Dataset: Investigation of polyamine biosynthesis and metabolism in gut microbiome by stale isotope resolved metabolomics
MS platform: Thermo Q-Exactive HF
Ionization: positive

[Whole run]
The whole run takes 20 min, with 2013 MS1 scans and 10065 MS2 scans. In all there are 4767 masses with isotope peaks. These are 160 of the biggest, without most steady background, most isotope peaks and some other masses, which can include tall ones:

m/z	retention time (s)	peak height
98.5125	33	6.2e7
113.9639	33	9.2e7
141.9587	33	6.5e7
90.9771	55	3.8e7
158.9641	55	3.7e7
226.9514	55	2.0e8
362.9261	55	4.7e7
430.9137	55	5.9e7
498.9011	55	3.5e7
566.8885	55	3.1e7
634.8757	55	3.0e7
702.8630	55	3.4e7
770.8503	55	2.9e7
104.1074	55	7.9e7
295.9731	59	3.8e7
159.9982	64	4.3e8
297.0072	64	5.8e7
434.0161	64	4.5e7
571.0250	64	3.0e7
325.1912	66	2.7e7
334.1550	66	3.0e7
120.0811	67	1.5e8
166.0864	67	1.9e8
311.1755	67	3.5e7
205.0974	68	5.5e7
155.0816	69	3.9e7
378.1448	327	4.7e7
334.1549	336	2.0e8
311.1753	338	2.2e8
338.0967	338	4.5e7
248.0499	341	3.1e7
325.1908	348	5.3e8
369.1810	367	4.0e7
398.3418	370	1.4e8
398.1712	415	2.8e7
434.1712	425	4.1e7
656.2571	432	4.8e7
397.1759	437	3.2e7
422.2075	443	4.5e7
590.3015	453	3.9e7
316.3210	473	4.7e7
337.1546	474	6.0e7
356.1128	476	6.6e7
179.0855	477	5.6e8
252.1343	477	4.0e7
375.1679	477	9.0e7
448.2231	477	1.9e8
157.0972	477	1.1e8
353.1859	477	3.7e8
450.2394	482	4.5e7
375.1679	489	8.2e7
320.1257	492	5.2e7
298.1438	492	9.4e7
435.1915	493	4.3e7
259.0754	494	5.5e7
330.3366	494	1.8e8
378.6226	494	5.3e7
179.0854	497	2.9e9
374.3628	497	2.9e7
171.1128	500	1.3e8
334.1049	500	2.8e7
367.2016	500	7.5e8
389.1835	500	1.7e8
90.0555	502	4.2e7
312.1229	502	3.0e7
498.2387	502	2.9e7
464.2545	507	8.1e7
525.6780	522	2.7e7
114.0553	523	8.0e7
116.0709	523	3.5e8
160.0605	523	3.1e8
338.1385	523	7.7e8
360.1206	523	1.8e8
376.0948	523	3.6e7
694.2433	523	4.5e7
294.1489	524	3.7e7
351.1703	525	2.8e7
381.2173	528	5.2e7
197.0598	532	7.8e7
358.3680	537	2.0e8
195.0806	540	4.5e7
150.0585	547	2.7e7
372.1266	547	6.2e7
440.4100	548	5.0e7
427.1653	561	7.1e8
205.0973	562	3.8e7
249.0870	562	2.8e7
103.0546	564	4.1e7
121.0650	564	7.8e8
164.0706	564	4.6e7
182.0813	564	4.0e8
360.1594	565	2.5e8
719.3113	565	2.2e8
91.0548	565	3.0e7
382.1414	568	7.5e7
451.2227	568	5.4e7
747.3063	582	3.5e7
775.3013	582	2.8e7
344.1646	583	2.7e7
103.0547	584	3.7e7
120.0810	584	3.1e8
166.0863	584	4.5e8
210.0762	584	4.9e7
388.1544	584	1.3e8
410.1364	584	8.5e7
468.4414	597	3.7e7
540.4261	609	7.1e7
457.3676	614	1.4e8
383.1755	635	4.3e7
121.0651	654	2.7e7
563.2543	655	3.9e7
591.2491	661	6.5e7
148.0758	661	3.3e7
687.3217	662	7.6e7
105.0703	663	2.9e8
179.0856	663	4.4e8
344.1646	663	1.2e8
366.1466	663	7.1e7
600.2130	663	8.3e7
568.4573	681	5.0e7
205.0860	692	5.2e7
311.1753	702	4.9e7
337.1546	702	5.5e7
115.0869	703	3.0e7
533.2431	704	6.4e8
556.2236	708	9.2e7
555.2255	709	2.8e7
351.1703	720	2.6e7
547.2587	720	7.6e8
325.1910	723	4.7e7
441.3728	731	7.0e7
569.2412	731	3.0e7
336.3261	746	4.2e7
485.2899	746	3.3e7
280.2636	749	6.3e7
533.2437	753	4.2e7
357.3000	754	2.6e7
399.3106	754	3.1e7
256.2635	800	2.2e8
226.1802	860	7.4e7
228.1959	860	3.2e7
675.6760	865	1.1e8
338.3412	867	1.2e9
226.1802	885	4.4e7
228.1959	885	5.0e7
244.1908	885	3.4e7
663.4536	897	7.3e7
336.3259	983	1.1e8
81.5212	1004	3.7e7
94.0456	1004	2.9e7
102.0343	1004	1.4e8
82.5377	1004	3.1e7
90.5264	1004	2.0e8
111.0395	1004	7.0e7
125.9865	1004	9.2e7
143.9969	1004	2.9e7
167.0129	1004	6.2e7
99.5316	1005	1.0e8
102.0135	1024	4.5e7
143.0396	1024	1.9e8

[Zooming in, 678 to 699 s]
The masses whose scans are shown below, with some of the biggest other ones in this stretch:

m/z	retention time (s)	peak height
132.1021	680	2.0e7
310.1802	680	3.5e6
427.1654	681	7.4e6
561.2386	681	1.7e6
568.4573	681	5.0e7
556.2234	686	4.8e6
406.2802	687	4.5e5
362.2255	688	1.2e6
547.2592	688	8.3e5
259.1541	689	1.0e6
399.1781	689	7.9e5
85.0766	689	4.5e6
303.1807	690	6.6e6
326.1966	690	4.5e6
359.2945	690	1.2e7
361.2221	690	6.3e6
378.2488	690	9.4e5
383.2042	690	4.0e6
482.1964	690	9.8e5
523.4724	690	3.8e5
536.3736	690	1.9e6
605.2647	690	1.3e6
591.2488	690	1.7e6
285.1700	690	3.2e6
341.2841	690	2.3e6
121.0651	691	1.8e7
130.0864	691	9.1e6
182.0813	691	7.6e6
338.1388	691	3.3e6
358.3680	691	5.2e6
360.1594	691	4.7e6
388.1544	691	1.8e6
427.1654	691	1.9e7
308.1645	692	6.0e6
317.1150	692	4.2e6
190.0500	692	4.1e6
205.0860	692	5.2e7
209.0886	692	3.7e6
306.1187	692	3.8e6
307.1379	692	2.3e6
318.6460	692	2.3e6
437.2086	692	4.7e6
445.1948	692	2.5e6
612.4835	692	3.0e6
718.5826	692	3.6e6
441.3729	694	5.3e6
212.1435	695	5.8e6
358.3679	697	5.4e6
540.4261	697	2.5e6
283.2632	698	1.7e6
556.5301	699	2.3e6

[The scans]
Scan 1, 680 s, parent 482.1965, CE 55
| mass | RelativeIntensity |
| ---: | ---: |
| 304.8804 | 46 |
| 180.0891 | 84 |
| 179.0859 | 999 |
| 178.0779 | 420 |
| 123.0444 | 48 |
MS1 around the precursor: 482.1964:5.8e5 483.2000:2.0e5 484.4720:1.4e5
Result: Precursor ion composition C30H28NO5+; no structure assigned.
Peak formulas, by exact mass:
  123.0444 C7H7O2+
  178.0779 C14H10+•
  179.0859 C14H11+

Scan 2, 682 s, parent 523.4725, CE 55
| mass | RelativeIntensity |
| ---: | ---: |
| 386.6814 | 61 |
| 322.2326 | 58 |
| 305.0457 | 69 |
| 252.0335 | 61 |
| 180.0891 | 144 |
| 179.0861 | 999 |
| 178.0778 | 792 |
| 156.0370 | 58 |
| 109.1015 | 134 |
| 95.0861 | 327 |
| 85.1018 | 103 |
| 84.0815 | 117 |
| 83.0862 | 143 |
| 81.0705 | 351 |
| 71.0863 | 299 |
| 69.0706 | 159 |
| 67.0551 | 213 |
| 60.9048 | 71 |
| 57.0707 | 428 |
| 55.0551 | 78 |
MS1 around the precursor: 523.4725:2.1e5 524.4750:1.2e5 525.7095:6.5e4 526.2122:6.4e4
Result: Small ions: 109.1015 C8H13+, 95.0861 C7H11+, 85.1018 C6H13+, 84.0815 C5H10N+, 83.0862 C6H11+, 81.0705 C6H9+, 71.0863 C5H11+, 69.0706 C5H9+.

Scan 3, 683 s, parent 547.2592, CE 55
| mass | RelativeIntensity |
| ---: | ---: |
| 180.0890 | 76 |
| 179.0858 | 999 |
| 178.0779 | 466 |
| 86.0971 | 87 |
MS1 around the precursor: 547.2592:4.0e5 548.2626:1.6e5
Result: Tentative composition C35H35N2O4+.
Peak formulas, by exact mass:
  86.0971 C5H12N+
  178.0779 C14H10+•
  179.0858 C14H11+

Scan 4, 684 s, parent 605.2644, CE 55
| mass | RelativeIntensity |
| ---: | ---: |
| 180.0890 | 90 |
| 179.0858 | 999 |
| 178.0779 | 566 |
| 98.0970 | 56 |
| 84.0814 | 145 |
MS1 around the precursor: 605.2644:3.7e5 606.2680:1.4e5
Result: Tentatively CN(C(=O)OCC1c2ccccc2-c2ccccc21)C(CCCCNC(=O)OCC1c2ccccc2-c2ccccc21)C(=O)O or a related isomer (C37H36N2O6, [M+H]+).
Peak formulas, by exact mass:
  84.0814 C5H10N+
  98.0970 C6H12N+
  178.0779 C14H10+•
  179.0858 C14H11+
Ranked candidates for C37H36N2O6 [M+H]+:
  CN(C(=O)OCC1c2ccccc2-c2ccccc21)C(CCCCNC(=O)OCC1c2ccccc2-c2ccccc21)C(=O)O 0.41
  CN(CCCCC(NC(=O)OCC1c2ccccc2-c2ccccc21)C(=O)O)C(=O)OCC1c2ccccc2-c2ccccc21 (in silico) 0.04
  other 0.55

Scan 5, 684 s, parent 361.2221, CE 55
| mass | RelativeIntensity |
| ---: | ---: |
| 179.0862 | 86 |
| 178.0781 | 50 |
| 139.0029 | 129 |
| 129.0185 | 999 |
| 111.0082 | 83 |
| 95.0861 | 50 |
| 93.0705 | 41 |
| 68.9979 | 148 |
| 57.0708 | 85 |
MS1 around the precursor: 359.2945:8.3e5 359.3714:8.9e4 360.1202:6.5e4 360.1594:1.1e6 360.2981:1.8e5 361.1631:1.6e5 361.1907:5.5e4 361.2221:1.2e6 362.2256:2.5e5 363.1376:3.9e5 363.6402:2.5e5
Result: [M+H]+ of C18H32O7; probably Tributyl citrate, CCCCOC(=O)CC(O)(CC(=O)OCCCC)C(=O)OCCCC or a near isomer. Class: Carboxylic acids and derivatives.
Peak formulas, by exact mass:
  57.0708 C4H9+
  68.9979 C3HO2+
  93.0705 C7H9+
  95.0861 C7H11+
  111.0082 C5H3O3+
  129.0185 C5H5O4+
  179.0862 C14H11+
Ranked candidates for C18H32O7 [M+H]+:
  Tributyl citrate, CCCCOC(=O)CC(O)(CC(=O)OCCCC)C(=O)OCCCC 0.37
  dibutyl 2-(1-butylperoxyethenyl)-2-hydroxybutanedioate, C=C(OOCCCC)C(O)(CC(=O)OCCCC)C(=O)OCCCC 0.08
  tris(2-methylpropyl) 2-hydroxypropane-1,2,3-tricarboxylate, CC(C)COC(=O)CC(O)(CC(=O)OCC(C)C)C(=O)OCC(C)C 0.04
  other 0.51

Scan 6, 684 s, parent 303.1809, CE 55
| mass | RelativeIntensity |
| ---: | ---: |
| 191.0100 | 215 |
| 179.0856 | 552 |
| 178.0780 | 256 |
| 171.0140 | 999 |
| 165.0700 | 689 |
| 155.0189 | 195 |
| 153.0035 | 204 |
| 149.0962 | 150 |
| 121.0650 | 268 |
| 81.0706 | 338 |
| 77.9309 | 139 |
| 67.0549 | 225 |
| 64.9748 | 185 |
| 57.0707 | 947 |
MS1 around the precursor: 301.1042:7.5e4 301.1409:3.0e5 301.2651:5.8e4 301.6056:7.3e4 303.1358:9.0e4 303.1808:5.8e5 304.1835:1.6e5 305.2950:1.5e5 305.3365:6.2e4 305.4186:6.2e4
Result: Small ions: 81.0706 C6H9+, 67.0549 C5H7+.

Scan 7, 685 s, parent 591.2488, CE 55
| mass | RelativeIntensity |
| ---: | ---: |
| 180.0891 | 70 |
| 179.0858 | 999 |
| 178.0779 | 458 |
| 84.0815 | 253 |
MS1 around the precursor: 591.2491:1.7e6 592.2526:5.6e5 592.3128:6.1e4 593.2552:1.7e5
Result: Tentative composition C36H35N2O6+. Class: Fluorenes.
Peak formulas, by exact mass:
  84.0815 C5H10N+
  178.0779 C14H10+•
  179.0858 C14H11+

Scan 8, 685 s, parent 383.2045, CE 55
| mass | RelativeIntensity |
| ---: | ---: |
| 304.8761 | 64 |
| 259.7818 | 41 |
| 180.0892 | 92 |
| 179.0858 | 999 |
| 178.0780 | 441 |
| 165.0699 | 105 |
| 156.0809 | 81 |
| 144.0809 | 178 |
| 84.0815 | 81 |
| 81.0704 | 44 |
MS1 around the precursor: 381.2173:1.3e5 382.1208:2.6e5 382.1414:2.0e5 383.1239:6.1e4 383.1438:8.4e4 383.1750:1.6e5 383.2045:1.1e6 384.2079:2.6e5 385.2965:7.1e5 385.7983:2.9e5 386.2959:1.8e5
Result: Appears at about the same time as scan 5, and together they fit one molecule, C18H32O7, as [M+H]+ there and [M+Na]+ here. [M+Na]+ of C18H32O7, probably Tributyl citrate, CCCCOC(=O)CC(O)(CC(=O)OCCCC)C(=O)OCCCC. Class: Carboxylic acids and derivatives. Another ion of the same compound would help confirm this.
Peak formulas, by exact mass:
  81.0704 C6H9+
  165.0699 C13H9+
  178.0780 C14H10+•
  179.0858 C14H11+

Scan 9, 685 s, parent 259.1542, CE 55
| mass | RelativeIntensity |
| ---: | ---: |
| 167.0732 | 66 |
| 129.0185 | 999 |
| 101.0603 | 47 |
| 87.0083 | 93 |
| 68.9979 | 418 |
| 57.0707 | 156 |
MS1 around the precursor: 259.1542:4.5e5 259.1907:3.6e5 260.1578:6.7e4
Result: C13H23O5+; most likely C13H22O5 as [M+H]+. No structure assigned. Class: Keto acids and derivatives.
Peak formulas, by exact mass:
  57.0707 C4H9+
  68.9979 C3HO2+
  87.0083 C3H3O3+
  101.0603 C5H9O2+
  129.0185 C5H5O4+
Ranked candidates for C13H22O5 [M+H]+:
  dibutyl 3-oxopentanedioate, CCCCOC(=O)CC(=O)CC(=O)OCCCC 0.06
  dibutyl 2-acetylpropanedioate, CCCCOC(=O)C(C(C)=O)C(=O)OCCCC 0.05
  ditert-butyl 3-oxopentanedioate, CC(C)(C)OC(=O)CC(=O)CC(=O)OC(C)(C)C 0.03
  other 0.86

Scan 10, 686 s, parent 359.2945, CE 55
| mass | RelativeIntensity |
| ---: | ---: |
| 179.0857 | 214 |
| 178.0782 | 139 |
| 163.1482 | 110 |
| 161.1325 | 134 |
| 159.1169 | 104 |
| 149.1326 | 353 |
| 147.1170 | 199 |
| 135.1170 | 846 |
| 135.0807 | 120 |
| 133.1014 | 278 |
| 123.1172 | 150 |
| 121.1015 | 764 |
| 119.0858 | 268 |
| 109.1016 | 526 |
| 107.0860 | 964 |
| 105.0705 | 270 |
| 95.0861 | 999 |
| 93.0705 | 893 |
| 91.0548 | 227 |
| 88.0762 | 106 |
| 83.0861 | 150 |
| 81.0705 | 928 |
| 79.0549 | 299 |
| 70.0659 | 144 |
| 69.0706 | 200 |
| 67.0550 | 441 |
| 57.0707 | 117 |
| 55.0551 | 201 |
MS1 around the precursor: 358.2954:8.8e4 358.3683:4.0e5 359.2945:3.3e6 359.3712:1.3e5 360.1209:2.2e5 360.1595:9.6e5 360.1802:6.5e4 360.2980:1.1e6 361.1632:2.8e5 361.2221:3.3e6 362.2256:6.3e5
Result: C24H40O3, seen as [M+H-H2O]+. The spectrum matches Lithocholic acid, CC(CCC(=O)O)C1CCC2C3CCC4CC(O)CCC4(C)C3CCC12C (MSI level 2).
Peak formulas, by exact mass:
  55.0551 C4H7+
  67.0550 C5H7+
  69.0706 C5H9+
  79.0549 C6H7+
  81.0705 C6H9+
  83.0861 C6H11+
  91.0548 C7H7+
  93.0705 C7H9+
  95.0861 C7H11+
  105.0705 C8H9+
  107.0860 C8H11+
  109.1016 C8H13+
  119.0858 C9H11+
  121.1015 C9H13+
  123.1172 C9H15+
  133.1014 C10H13+
  135.0807 C9H11O+
  135.1170 C10H15+
  147.1170 C11H15+
  149.1326 C11H17+
  159.1169 C12H15+
  161.1325 C12H17+
  163.1482 C12H19+

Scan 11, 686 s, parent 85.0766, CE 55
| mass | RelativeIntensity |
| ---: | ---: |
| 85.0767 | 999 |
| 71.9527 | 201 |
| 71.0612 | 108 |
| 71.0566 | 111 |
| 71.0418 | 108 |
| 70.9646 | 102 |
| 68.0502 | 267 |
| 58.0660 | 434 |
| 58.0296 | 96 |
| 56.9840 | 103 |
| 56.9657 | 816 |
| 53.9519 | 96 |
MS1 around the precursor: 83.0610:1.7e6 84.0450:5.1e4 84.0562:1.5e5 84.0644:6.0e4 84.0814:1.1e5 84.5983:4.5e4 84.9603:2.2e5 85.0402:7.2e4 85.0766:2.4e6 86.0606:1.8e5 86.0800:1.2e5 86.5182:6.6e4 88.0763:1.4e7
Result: Neutral losses: NH3 to 68.0502, HCN to 58.0660. Small ions: 68.0502 C4H6N+.

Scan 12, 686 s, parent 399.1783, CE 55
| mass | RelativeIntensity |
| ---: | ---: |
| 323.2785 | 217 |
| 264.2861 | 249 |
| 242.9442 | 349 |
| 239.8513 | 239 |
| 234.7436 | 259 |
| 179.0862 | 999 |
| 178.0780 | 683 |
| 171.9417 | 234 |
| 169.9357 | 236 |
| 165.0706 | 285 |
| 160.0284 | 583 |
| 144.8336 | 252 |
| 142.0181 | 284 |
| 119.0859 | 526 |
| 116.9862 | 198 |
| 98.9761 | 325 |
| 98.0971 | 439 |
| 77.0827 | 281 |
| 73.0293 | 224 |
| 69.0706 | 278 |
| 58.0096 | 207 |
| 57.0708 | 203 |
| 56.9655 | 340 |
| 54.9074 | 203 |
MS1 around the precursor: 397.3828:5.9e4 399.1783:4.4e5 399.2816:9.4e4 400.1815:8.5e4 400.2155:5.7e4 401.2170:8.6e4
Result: Comes out with scan 5, and the two masses fit one molecule, C18H32O7, as [M+H]+ there and [M+K]+ here. [M+K]+ of C18H32O7, probably Tributyl citrate, CCCCOC(=O)CC(O)(CC(=O)OCCCC)C(=O)OCCCC. Another ion of the same compound would help confirm this.
Peak formulas, by exact mass:
  57.0708 C4H9+ (piece *CCCC)
  69.0706 C5H9+
  73.0293 C3H5O2+
  119.0859 C9H11+
  142.0181 C8H7K+•
  160.0284 C8H9KO+•
  165.0706 C13H9+
  178.0780 C14H10+•
  179.0862 C14H11+

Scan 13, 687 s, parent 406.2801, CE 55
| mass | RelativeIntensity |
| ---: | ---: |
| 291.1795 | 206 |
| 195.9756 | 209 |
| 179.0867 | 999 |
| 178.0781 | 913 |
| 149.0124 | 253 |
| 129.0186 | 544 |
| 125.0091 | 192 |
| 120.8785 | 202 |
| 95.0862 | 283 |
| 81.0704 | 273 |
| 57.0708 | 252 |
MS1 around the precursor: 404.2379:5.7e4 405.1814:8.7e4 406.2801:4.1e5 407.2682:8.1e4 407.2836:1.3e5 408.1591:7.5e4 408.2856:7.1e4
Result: Small ions: 129.0186 C5H5O4+, 95.0862 C7H11+, 81.0704 C6H9+.

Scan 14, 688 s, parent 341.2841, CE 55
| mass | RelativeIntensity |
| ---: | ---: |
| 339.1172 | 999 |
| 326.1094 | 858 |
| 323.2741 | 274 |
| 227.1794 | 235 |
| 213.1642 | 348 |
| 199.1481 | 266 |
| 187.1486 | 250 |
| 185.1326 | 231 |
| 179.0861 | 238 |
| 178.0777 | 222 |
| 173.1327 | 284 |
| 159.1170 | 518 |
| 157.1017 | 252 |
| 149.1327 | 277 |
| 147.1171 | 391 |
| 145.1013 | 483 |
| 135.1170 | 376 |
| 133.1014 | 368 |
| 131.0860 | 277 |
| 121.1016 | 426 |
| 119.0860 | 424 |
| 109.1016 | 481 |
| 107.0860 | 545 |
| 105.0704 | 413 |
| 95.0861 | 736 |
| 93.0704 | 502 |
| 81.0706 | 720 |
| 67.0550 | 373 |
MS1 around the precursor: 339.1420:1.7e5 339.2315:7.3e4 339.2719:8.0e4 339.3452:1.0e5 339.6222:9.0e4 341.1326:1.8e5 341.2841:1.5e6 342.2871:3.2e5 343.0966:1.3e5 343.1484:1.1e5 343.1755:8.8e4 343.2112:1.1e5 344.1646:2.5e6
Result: The ion is C24H37O+.
Peak formulas, by exact mass:
  67.0550 C5H7+
  81.0706 C6H9+
  93.0704 C7H9+
  95.0861 C7H11+
  105.0704 C8H9+
  107.0860 C8H11+
  109.1016 C8H13+
  119.0860 C9H11+
  121.1016 C9H13+
  131.0860 C10H11+
  133.1014 C10H13+
  135.1170 C10H15+
  145.1013 C11H13+
  147.1171 C11H15+
  149.1327 C11H17+
  157.1017 C12H13+
  159.1170 C12H15+
  173.1327 C13H17+
  185.1326 C14H17+
  187.1486 C14H19+
  199.1481 C15H19+
  213.1642 C16H21+
  323.2741 C24H35+ loss of H2O
Ranked candidates for C24H36O [M+H]+:
  C#CCC(C)C1CCC2C3CC=C4CC(O)CCC4(C)C3CCC12C 0.11
  other 0.89

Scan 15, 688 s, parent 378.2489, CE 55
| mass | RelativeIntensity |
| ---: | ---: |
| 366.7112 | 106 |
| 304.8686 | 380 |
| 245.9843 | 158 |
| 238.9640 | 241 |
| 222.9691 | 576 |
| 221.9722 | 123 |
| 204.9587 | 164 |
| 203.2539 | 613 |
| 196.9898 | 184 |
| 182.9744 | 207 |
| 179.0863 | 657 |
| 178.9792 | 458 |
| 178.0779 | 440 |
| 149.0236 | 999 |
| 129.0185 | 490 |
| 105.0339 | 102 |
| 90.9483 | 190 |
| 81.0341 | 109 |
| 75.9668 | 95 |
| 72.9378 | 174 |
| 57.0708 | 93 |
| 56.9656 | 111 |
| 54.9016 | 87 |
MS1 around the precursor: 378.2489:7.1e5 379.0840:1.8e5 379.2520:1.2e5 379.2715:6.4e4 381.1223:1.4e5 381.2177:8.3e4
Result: Elutes with scan 5, and together they fit one molecule, C18H32O7, as [M+H]+ there and [M+NH4]+ here. The ion is then C18H36NO7+.

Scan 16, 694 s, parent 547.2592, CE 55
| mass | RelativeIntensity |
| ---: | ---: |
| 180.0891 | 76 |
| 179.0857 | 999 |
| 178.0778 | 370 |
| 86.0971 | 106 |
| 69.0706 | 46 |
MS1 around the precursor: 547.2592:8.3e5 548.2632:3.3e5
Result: Tentative composition C35H35N2O4+.
Peak formulas, by exact mass:
  69.0706 C5H9+
  86.0971 C5H12N+
  178.0778 C14H10+•
  179.0857 C14H11+

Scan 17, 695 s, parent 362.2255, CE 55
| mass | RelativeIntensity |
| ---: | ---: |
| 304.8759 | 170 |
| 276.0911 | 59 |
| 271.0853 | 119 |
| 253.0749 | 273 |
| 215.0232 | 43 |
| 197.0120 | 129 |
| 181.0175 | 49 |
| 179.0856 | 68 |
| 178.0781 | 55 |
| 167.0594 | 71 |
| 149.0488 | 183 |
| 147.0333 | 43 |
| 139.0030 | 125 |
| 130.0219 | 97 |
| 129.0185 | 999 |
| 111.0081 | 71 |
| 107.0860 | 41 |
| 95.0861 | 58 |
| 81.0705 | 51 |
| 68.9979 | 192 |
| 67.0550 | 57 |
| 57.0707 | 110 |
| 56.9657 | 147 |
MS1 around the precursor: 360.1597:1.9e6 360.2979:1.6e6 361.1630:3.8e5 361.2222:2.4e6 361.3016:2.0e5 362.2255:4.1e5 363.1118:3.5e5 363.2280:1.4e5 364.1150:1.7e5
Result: [M+H]+ of C18H32O7; best candidate, uncertain: Tributyl citrate, CCCCOC(=O)CC(O)(CC(=O)OCCCC)C(=O)OCCCC. The selected precursor is its M+1 isotope peak.

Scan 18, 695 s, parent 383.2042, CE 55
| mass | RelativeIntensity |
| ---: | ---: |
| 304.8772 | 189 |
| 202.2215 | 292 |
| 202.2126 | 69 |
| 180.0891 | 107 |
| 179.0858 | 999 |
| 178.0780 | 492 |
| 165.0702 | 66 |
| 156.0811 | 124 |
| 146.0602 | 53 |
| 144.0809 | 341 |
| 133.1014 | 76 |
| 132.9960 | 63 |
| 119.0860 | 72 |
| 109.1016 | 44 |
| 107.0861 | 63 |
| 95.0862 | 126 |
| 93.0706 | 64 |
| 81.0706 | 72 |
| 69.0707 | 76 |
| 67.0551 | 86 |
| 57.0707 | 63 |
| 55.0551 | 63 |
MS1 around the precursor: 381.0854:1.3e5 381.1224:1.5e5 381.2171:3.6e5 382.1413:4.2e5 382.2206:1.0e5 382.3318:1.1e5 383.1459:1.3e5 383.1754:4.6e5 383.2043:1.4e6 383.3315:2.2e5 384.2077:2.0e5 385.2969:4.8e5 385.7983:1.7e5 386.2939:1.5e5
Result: Elutes with scan 5, and the two masses fit one molecule, C18H32O7, as [M+H]+ there and [M+Na]+ here. [M+Na]+ of C18H32O7; best candidate, uncertain: Tributyl citrate, CCCCOC(=O)CC(O)(CC(=O)OCCCC)C(=O)OCCCC. Another ion of the same compound would help confirm this.
Peak formulas, by exact mass:
  55.0551 C4H7+
  57.0707 C4H9+
  67.0551 C5H7+
  69.0707 C5H9+
  81.0706 C6H9+
  93.0706 C7H9+
  95.0862 C7H11+
  107.0861 C8H11+
  109.1016 C8H13+
  119.0860 C9H11+
  133.1014 C10H13+
  165.0702 C13H9+
  178.0780 C14H10+•
  179.0858 C14H11+

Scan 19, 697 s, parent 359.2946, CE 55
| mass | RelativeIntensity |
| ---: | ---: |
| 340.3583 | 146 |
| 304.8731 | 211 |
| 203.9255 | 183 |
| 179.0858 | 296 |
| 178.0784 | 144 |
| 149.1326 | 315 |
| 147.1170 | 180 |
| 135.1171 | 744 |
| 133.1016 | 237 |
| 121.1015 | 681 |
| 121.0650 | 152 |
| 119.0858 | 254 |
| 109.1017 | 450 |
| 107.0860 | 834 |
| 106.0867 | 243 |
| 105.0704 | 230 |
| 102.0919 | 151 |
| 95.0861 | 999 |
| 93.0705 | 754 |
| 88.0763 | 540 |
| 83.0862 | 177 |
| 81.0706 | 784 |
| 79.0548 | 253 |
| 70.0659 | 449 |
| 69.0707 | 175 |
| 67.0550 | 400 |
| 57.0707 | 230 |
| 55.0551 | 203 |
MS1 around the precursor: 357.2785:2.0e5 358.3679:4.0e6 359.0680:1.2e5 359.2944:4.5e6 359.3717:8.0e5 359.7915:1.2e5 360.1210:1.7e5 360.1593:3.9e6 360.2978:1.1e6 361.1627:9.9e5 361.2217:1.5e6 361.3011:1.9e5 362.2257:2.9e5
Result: Small ions: 147.1170 C11H15+, 135.1171 C10H15+, 133.1016 C10H13+, 121.1015 C9H13+, 121.0650 C8H9O+, 119.0858 C9H11+, 109.1017 C8H13+, 107.0860 C8H11+, 106.0867 C4H12NO2+, 105.0704 C8H9+, 102.0919 C5H12NO+, 95.0861 C7H11+, 93.0705 C7H9+, 88.0763 C4H10NO+, 83.0862 C6H11+, 81.0706 C6H9+, 79.0548 C6H7+, 70.0659 C4H8N+, 67.0550 C5H7+.

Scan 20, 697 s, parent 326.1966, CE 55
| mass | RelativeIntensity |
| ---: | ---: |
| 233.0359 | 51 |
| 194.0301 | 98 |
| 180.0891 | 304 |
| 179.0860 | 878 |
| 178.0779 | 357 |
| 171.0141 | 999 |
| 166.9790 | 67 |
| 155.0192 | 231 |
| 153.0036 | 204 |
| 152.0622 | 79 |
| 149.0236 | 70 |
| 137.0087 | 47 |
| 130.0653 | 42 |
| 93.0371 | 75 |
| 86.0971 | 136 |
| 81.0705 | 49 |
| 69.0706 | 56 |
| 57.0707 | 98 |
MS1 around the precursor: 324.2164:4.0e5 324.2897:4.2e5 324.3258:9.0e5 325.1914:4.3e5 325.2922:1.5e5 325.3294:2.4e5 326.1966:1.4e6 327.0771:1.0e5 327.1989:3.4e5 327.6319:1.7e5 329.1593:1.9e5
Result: Small ions: 86.0971 C5H12N+, 69.0706 C5H9+.

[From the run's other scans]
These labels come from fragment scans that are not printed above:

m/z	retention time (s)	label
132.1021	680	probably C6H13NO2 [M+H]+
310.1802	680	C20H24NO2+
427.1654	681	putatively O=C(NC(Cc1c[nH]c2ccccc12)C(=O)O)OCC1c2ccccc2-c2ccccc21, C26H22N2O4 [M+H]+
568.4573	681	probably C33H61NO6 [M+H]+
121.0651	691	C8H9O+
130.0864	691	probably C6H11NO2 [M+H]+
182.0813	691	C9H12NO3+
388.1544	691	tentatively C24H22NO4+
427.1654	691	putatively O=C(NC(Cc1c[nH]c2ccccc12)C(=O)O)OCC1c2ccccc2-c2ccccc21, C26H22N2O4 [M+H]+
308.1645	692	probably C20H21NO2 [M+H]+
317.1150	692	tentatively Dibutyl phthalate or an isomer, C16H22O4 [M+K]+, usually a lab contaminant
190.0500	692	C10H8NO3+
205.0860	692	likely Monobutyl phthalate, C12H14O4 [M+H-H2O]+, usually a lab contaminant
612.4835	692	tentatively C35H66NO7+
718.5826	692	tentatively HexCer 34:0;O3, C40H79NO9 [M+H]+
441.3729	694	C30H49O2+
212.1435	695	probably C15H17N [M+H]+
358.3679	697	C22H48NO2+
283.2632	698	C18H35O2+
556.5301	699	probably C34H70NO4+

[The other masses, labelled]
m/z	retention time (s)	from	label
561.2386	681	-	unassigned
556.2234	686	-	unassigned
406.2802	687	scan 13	unassigned
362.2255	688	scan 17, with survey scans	probably an isotope peak of 361.2221
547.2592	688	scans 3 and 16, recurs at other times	tentatively C35H35N2O4+ (perhaps background, or a peak's tail)
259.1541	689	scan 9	probably C13H22O5 [M+H]+
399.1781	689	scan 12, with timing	probably [M+K]+ of the molecule that gives 361.2221 (likely Tributyl citrate or an isomer), usually a lab contaminant
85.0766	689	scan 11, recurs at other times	unassigned (perhaps background, or a peak's tail)
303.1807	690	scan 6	unassigned
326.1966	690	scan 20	unassigned
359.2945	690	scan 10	putatively Lithocholic acid, C24H40O3 [M+H-H2O]+
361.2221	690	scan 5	likely Tributyl citrate or an isomer, C18H32O7 [M+H]+, usually a lab contaminant
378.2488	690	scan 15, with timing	probably [M+NH4]+ of the molecule that gives 361.2221 (likely Tributyl citrate or an isomer), usually a lab contaminant
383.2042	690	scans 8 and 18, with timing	probably [M+Na]+ of the molecule that gives 361.2221 (likely Tributyl citrate or an isomer), usually a lab contaminant
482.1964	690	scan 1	C30H28NO5+
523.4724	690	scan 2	unassigned
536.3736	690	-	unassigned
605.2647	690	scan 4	tentatively CN(C(=O)OCC1c2ccccc2-c2ccccc21)C(CCCCNC(=O)OCC1c2ccccc2-c2ccccc21)C(=O)O or an isomer, C37H36N2O6 [M+H]+
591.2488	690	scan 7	tentatively C36H35N2O6+
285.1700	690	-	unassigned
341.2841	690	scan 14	C24H37O+
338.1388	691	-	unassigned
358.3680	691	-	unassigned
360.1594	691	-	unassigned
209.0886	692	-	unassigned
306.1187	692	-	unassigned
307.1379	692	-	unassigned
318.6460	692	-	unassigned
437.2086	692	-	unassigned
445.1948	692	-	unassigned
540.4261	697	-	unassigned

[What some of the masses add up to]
- At 690 s, 4 masses probably come from one molecule, likely Tributyl citrate or an isomer (C18H32O7), usually a lab contaminant: 361.2221 [M+H]+, 383.2042 [M+Na]+, 378.2488 [M+NH4]+ and 399.1781 [M+K]+.